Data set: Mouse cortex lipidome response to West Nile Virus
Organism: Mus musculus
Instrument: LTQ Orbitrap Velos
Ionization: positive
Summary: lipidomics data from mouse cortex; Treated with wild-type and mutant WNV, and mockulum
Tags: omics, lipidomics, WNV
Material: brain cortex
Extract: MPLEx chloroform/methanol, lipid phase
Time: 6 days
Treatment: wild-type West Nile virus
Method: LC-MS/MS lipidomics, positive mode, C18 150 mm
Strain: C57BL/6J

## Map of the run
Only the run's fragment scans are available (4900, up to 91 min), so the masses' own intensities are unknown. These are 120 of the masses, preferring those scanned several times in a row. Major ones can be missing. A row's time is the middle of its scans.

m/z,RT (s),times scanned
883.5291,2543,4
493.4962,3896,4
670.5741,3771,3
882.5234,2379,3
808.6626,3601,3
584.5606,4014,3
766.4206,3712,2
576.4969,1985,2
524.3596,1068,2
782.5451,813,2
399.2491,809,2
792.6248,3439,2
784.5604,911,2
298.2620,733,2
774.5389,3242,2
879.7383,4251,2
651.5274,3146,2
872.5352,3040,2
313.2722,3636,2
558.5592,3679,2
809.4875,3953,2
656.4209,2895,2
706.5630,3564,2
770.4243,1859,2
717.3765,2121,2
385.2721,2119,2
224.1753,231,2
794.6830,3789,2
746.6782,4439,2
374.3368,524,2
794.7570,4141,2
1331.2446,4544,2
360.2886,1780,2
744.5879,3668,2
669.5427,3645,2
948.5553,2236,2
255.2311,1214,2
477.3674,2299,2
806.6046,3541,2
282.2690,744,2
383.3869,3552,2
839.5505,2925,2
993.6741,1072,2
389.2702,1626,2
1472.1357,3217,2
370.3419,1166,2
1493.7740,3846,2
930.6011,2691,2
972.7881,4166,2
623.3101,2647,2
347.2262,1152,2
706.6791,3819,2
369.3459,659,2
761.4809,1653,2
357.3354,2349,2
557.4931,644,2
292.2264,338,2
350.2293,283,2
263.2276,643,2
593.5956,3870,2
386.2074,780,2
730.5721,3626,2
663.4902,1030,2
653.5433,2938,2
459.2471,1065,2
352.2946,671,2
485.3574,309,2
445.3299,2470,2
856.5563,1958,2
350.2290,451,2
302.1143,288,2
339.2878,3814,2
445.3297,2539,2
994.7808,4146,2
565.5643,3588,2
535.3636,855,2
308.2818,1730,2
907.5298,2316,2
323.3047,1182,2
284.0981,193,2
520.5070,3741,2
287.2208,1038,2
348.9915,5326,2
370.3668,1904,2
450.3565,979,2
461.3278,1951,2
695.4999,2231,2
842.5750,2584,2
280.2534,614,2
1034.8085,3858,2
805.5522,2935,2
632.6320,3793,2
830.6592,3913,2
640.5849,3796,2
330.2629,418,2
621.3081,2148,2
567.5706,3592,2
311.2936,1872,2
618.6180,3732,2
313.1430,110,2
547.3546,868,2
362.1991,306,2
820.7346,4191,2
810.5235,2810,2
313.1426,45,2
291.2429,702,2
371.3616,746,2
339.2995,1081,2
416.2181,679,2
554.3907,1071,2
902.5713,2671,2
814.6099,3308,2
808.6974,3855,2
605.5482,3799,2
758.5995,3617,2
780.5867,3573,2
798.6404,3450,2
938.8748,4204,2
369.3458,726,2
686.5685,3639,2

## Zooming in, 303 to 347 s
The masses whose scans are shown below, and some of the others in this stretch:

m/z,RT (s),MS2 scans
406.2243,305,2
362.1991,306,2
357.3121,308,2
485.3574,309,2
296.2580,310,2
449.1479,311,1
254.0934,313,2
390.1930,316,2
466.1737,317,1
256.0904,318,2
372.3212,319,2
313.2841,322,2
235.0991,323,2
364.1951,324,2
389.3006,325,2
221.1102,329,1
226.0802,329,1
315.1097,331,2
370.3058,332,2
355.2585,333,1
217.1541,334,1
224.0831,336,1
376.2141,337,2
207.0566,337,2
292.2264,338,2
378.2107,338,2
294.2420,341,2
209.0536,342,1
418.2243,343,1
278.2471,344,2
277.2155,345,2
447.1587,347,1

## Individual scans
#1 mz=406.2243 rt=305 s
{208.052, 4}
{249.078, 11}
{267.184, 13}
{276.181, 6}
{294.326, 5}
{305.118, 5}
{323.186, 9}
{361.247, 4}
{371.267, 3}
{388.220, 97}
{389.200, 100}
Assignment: Ion C22H33ClN3O2+, likely [M+H]+ of C22H32ClN3O2; structure open. This scan alone may not settle the call.

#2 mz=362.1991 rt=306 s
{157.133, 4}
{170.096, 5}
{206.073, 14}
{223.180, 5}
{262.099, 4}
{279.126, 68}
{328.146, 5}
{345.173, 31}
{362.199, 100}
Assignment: Ranked ion formulas (unconfirmed): C20H29ClN3O+ 0.30. Precursor loses NH3 to 345.173. Small ions: 170.096 C12H12N+, 157.133 C8H17N2O+.

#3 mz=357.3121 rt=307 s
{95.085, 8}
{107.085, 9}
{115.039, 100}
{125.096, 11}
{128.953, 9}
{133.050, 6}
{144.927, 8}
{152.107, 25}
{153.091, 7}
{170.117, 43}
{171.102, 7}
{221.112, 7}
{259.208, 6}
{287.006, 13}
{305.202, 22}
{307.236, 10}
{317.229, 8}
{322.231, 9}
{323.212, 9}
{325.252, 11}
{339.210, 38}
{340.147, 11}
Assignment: Small ions: 170.117 C9H16NO2+, 152.107 C9H14NO+, 125.096 C8H13O+, 115.039 C5H7O3+, 107.085 C8H11+.

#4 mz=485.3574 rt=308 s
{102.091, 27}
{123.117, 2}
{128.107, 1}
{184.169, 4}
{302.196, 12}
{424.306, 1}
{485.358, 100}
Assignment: Assigned ions: 302.196 C15H28NO5+, 184.169 C11H22NO+, 128.107 C7H14NO+, 123.117 C9H15+, 102.091 C5H12NO+. [M+H]+ of C26H48N2O6, probably CC1(C)CC(OC(=O)CCC(=O)OC2CC(C)(C)N(CCO)C(C)(C)C2)CC(C)(C)N1CCO.
Structure candidates for C26H48N2O6 [M+H]+, most likely first: CC1(C)CC(OC(=O)CCC(=O)OC2CC(C)(C)N(CCO)C(C)(C)C2)CC(C)(C)N1CCO, p=0.71; CCON1C(C)(C)CC(OC(=O)CCC(=O)OC2CC(C)(C)N(OCC)C(C)(C)C2)CC1(C)C, p=0.04; other, p=0.25

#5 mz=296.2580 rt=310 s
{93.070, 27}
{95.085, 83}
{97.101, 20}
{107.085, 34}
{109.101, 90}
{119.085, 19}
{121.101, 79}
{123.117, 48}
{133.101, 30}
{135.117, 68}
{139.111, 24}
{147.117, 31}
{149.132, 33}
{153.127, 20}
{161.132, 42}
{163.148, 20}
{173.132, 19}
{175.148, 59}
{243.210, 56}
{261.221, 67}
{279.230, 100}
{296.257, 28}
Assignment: Fragment formulas: 279.230 C18H31O2+, 121.101 C9H13+, 109.101 C8H13+, 95.085 C7H11+. Ion formula C18H34NO2+; adduct and structure open.

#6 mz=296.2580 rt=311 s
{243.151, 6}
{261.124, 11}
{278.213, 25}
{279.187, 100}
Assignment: Ion formula C18H34NO2+; adduct and structure open. This scan alone may not settle the call. Some main peaks are unassigned, so the spectrum may be mixed.

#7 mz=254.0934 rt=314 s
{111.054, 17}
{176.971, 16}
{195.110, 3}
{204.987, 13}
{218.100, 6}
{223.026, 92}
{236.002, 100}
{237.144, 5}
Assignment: Ion formula C13H17ClNO2+; adduct and structure open. This scan alone may not settle the call. Some main peaks are unassigned, so the spectrum may be mixed.

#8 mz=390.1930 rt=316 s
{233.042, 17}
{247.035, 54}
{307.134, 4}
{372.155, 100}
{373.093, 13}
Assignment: Ion formula C21H29ClN3O2+; adduct and structure open. This scan alone may not settle the call. Some main peaks are unassigned, so the spectrum may be mixed.

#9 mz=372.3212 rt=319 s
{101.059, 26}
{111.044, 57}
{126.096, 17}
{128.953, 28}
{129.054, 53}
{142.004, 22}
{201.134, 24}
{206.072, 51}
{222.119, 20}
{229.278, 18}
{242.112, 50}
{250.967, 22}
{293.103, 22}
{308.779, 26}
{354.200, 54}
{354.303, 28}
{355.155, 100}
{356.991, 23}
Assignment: Small ions: 111.044 C6H7O2+, 101.059 C5H9O2+.

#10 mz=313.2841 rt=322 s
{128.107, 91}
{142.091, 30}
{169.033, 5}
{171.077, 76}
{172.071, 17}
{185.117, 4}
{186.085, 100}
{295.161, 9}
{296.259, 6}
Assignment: Fragment formulas: 296.259 C18H34NO2+, 128.107 C7H14NO+. Best ion formula, uncertain: C18H37N2O2+. Some main peaks are unassigned, so the spectrum may be mixed.

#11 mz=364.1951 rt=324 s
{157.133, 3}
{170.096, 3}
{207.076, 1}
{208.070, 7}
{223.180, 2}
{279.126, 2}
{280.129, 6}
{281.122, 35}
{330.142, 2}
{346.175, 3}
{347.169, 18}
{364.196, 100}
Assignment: Ranked ion formulas (unconfirmed): C15H27N5NaO4+ 0.25. Precursor loses NH3 to 347.169. Small ions: 170.096 C12H12N+, 157.133 C8H17N2O+.

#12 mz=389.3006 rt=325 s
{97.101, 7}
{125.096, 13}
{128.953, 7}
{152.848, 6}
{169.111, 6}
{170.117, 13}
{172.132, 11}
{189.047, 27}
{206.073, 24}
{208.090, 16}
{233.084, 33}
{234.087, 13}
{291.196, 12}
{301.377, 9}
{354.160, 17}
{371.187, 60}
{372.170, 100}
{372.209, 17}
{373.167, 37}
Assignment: Small ions: 125.096 C8H13O+, 97.101 C7H13+.

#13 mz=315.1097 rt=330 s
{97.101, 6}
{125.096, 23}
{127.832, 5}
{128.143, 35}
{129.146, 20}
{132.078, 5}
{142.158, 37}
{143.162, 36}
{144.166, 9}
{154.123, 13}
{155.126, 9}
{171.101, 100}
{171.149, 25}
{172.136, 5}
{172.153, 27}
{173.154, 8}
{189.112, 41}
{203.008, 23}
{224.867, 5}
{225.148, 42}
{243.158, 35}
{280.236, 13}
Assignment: Small ions: 171.101 C9H15O3+, 154.123 C9H16NO+, 128.143 C8H18N+, 125.096 C8H13O+, 97.101 C7H13+.

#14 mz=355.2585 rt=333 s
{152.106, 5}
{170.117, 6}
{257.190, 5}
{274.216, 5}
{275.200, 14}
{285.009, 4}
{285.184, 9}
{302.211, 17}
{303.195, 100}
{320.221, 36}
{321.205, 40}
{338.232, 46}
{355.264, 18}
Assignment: Assigned ions: 338.232 C19H32NO4+, 320.221 C19H30NO3+, 302.211 C19H28NO2+, 275.200 C18H27O2+, 170.117 C9H16NO2+, 152.106 C9H14NO+. Best ion formula, uncertain: C19H35N2O4+.

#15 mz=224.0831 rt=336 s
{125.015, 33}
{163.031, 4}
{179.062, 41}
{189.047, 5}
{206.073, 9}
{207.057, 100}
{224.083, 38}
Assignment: Fragments: 207.057 C12H12ClO+, 206.073 C12H13ClN+, 189.047 C12H10Cl+, 179.062 C11H12Cl+, 163.031 C10H8Cl+, 125.015 C7H6Cl+. Tentative: Norketamine (C12H14ClNO, [M+H]+), NC1(c2ccccc2Cl)CCCCC1=O, or a close isomer.

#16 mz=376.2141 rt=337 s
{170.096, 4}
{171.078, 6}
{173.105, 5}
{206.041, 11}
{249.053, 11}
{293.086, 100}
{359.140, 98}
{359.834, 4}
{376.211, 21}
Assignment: Best ion formula, uncertain: C21H31ClN3O+. This scan alone may not settle the call. Some main peaks are unassigned, so the spectrum may be mixed.

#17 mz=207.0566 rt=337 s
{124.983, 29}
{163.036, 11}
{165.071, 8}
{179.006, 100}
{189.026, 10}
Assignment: Appears at about the same time as scan 15, and together they fit one molecule, C12H14ClNO, as [M+H]+ there and [M+H-NH3]+ here. So this ion is probably C12H12ClO+.

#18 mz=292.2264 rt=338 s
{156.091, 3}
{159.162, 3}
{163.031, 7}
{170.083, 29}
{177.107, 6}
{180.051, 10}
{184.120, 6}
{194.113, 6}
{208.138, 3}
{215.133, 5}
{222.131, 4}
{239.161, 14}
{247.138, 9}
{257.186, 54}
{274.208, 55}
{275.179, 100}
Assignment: Ion formula C18H30NO2+; adduct and structure open. This scan alone may not settle the call. Some main peaks are unassigned, so the spectrum may be mixed.

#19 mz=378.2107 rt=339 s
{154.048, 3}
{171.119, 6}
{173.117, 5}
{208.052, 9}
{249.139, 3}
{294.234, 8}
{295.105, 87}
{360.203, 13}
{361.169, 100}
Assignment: Best ion formula, uncertain: C21H31ClN3O+. The selected precursor is its M+2 isotope peak.

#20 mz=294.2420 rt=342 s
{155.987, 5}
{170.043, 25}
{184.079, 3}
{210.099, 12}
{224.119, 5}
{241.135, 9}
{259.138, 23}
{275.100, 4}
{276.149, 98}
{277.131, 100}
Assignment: Ion formula C18H32NO2+; adduct and structure open. This scan alone may not settle the call. Some main peaks are unassigned, so the spectrum may be mixed.

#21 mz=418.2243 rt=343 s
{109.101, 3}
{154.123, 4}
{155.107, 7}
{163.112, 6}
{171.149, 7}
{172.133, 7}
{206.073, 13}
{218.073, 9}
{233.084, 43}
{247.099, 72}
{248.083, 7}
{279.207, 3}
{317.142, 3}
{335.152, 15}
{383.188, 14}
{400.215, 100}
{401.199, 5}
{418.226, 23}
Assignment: Fragment formulas: 400.215 C23H31ClN3O+, 247.099 C14H16ClN2+, 233.084 C13H14ClN2+. Ion C23H33ClN3O2+, likely [M+H]+ of C23H32ClN3O2; structure open.

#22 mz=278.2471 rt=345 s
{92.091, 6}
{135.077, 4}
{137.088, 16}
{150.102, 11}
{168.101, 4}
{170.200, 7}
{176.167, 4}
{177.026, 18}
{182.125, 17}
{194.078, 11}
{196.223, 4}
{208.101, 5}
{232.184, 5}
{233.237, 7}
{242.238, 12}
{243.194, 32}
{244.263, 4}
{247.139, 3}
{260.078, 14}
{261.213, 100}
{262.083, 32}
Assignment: Ion formula C18H32NO+; adduct and structure open. This scan alone may not settle the call. Some main peaks are unassigned, so the spectrum may be mixed.

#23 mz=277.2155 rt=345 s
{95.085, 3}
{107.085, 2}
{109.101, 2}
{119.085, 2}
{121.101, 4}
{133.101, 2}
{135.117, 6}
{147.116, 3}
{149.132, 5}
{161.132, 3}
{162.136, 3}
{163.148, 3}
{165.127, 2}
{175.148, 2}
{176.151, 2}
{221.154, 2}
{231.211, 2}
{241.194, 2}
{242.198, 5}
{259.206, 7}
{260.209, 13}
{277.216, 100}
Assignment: Fragments: 259.206 C18H27O+, 163.148 C12H19+, 161.132 C12H17+, 149.132 C11H17+, 135.117 C10H15+, 121.101 C9H13+. Ion formula C18H29O2+; adduct and structure open.

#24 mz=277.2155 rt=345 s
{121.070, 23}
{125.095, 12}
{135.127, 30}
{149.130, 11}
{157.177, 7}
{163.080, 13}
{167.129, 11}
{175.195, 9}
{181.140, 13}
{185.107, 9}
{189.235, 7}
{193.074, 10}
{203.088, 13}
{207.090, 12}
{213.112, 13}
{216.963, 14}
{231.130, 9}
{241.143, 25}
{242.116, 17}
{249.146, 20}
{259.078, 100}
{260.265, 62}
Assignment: Ion formula C18H29O2+; adduct and structure open. This scan alone may not settle the call. Some main peaks are unassigned, so the spectrum may be mixed.

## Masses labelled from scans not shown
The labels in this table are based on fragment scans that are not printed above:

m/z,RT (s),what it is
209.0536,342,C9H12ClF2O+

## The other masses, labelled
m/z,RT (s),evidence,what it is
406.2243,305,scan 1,probably C22H32ClN3O2 [M+H]+
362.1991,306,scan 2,no label
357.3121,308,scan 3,no label
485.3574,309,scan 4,"likely CC1(C)CC(OC(=O)CCC(=O)OC2CC(C)(C)N(CCO)C(C)(C)C2)CC(C)(C)N1CCO, C26H48N2O6 [M+H]+, usually a lab contaminant"
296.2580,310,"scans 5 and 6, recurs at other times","C18H34NO2+ (perhaps background, or a peak's tail)"
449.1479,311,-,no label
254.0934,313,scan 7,probably C13H17ClNO2+ (the spectrum may be mixed)
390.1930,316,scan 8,probably C21H29ClN3O2+ (the spectrum may be mixed)
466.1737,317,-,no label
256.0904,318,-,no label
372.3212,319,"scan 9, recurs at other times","no label (perhaps background, or a peak's tail)"
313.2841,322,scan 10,tentatively C18H37N2O2+ (the spectrum may be mixed)
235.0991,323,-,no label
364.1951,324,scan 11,no label
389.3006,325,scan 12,no label
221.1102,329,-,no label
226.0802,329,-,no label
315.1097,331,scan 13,no label
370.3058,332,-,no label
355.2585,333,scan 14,tentatively C19H35N2O4+
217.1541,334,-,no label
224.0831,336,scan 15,"tentatively Norketamine or an isomer, C12H14ClNO [M+H]+"
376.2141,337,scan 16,tentatively C21H31ClN3O+ (the spectrum may be mixed)
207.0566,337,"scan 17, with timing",probably [M+H-NH3]+ of the molecule that gives 224.0831 (tentatively Norketamine or an isomer)
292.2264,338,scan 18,probably C18H30NO2+ (the spectrum may be mixed)
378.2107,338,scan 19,perhaps an isotope peak of C21H31ClN3O+
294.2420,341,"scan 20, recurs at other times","probably C18H32NO2+ (the spectrum may be mixed) (perhaps background, or a peak's tail)"
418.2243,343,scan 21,probably C23H32ClN3O2 [M+H]+
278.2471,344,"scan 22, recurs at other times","probably C18H32NO+ (the spectrum may be mixed) (perhaps background, or a peak's tail)"
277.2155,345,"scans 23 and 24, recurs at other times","C18H29O2+ (perhaps background, or a peak's tail)"
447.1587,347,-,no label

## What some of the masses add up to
- At 336 s, 2 masses probably come from one molecule, tentatively Norketamine or an isomer (C12H14ClNO): 224.0831 [M+H]+ and 207.0566 [M+H-NH3]+.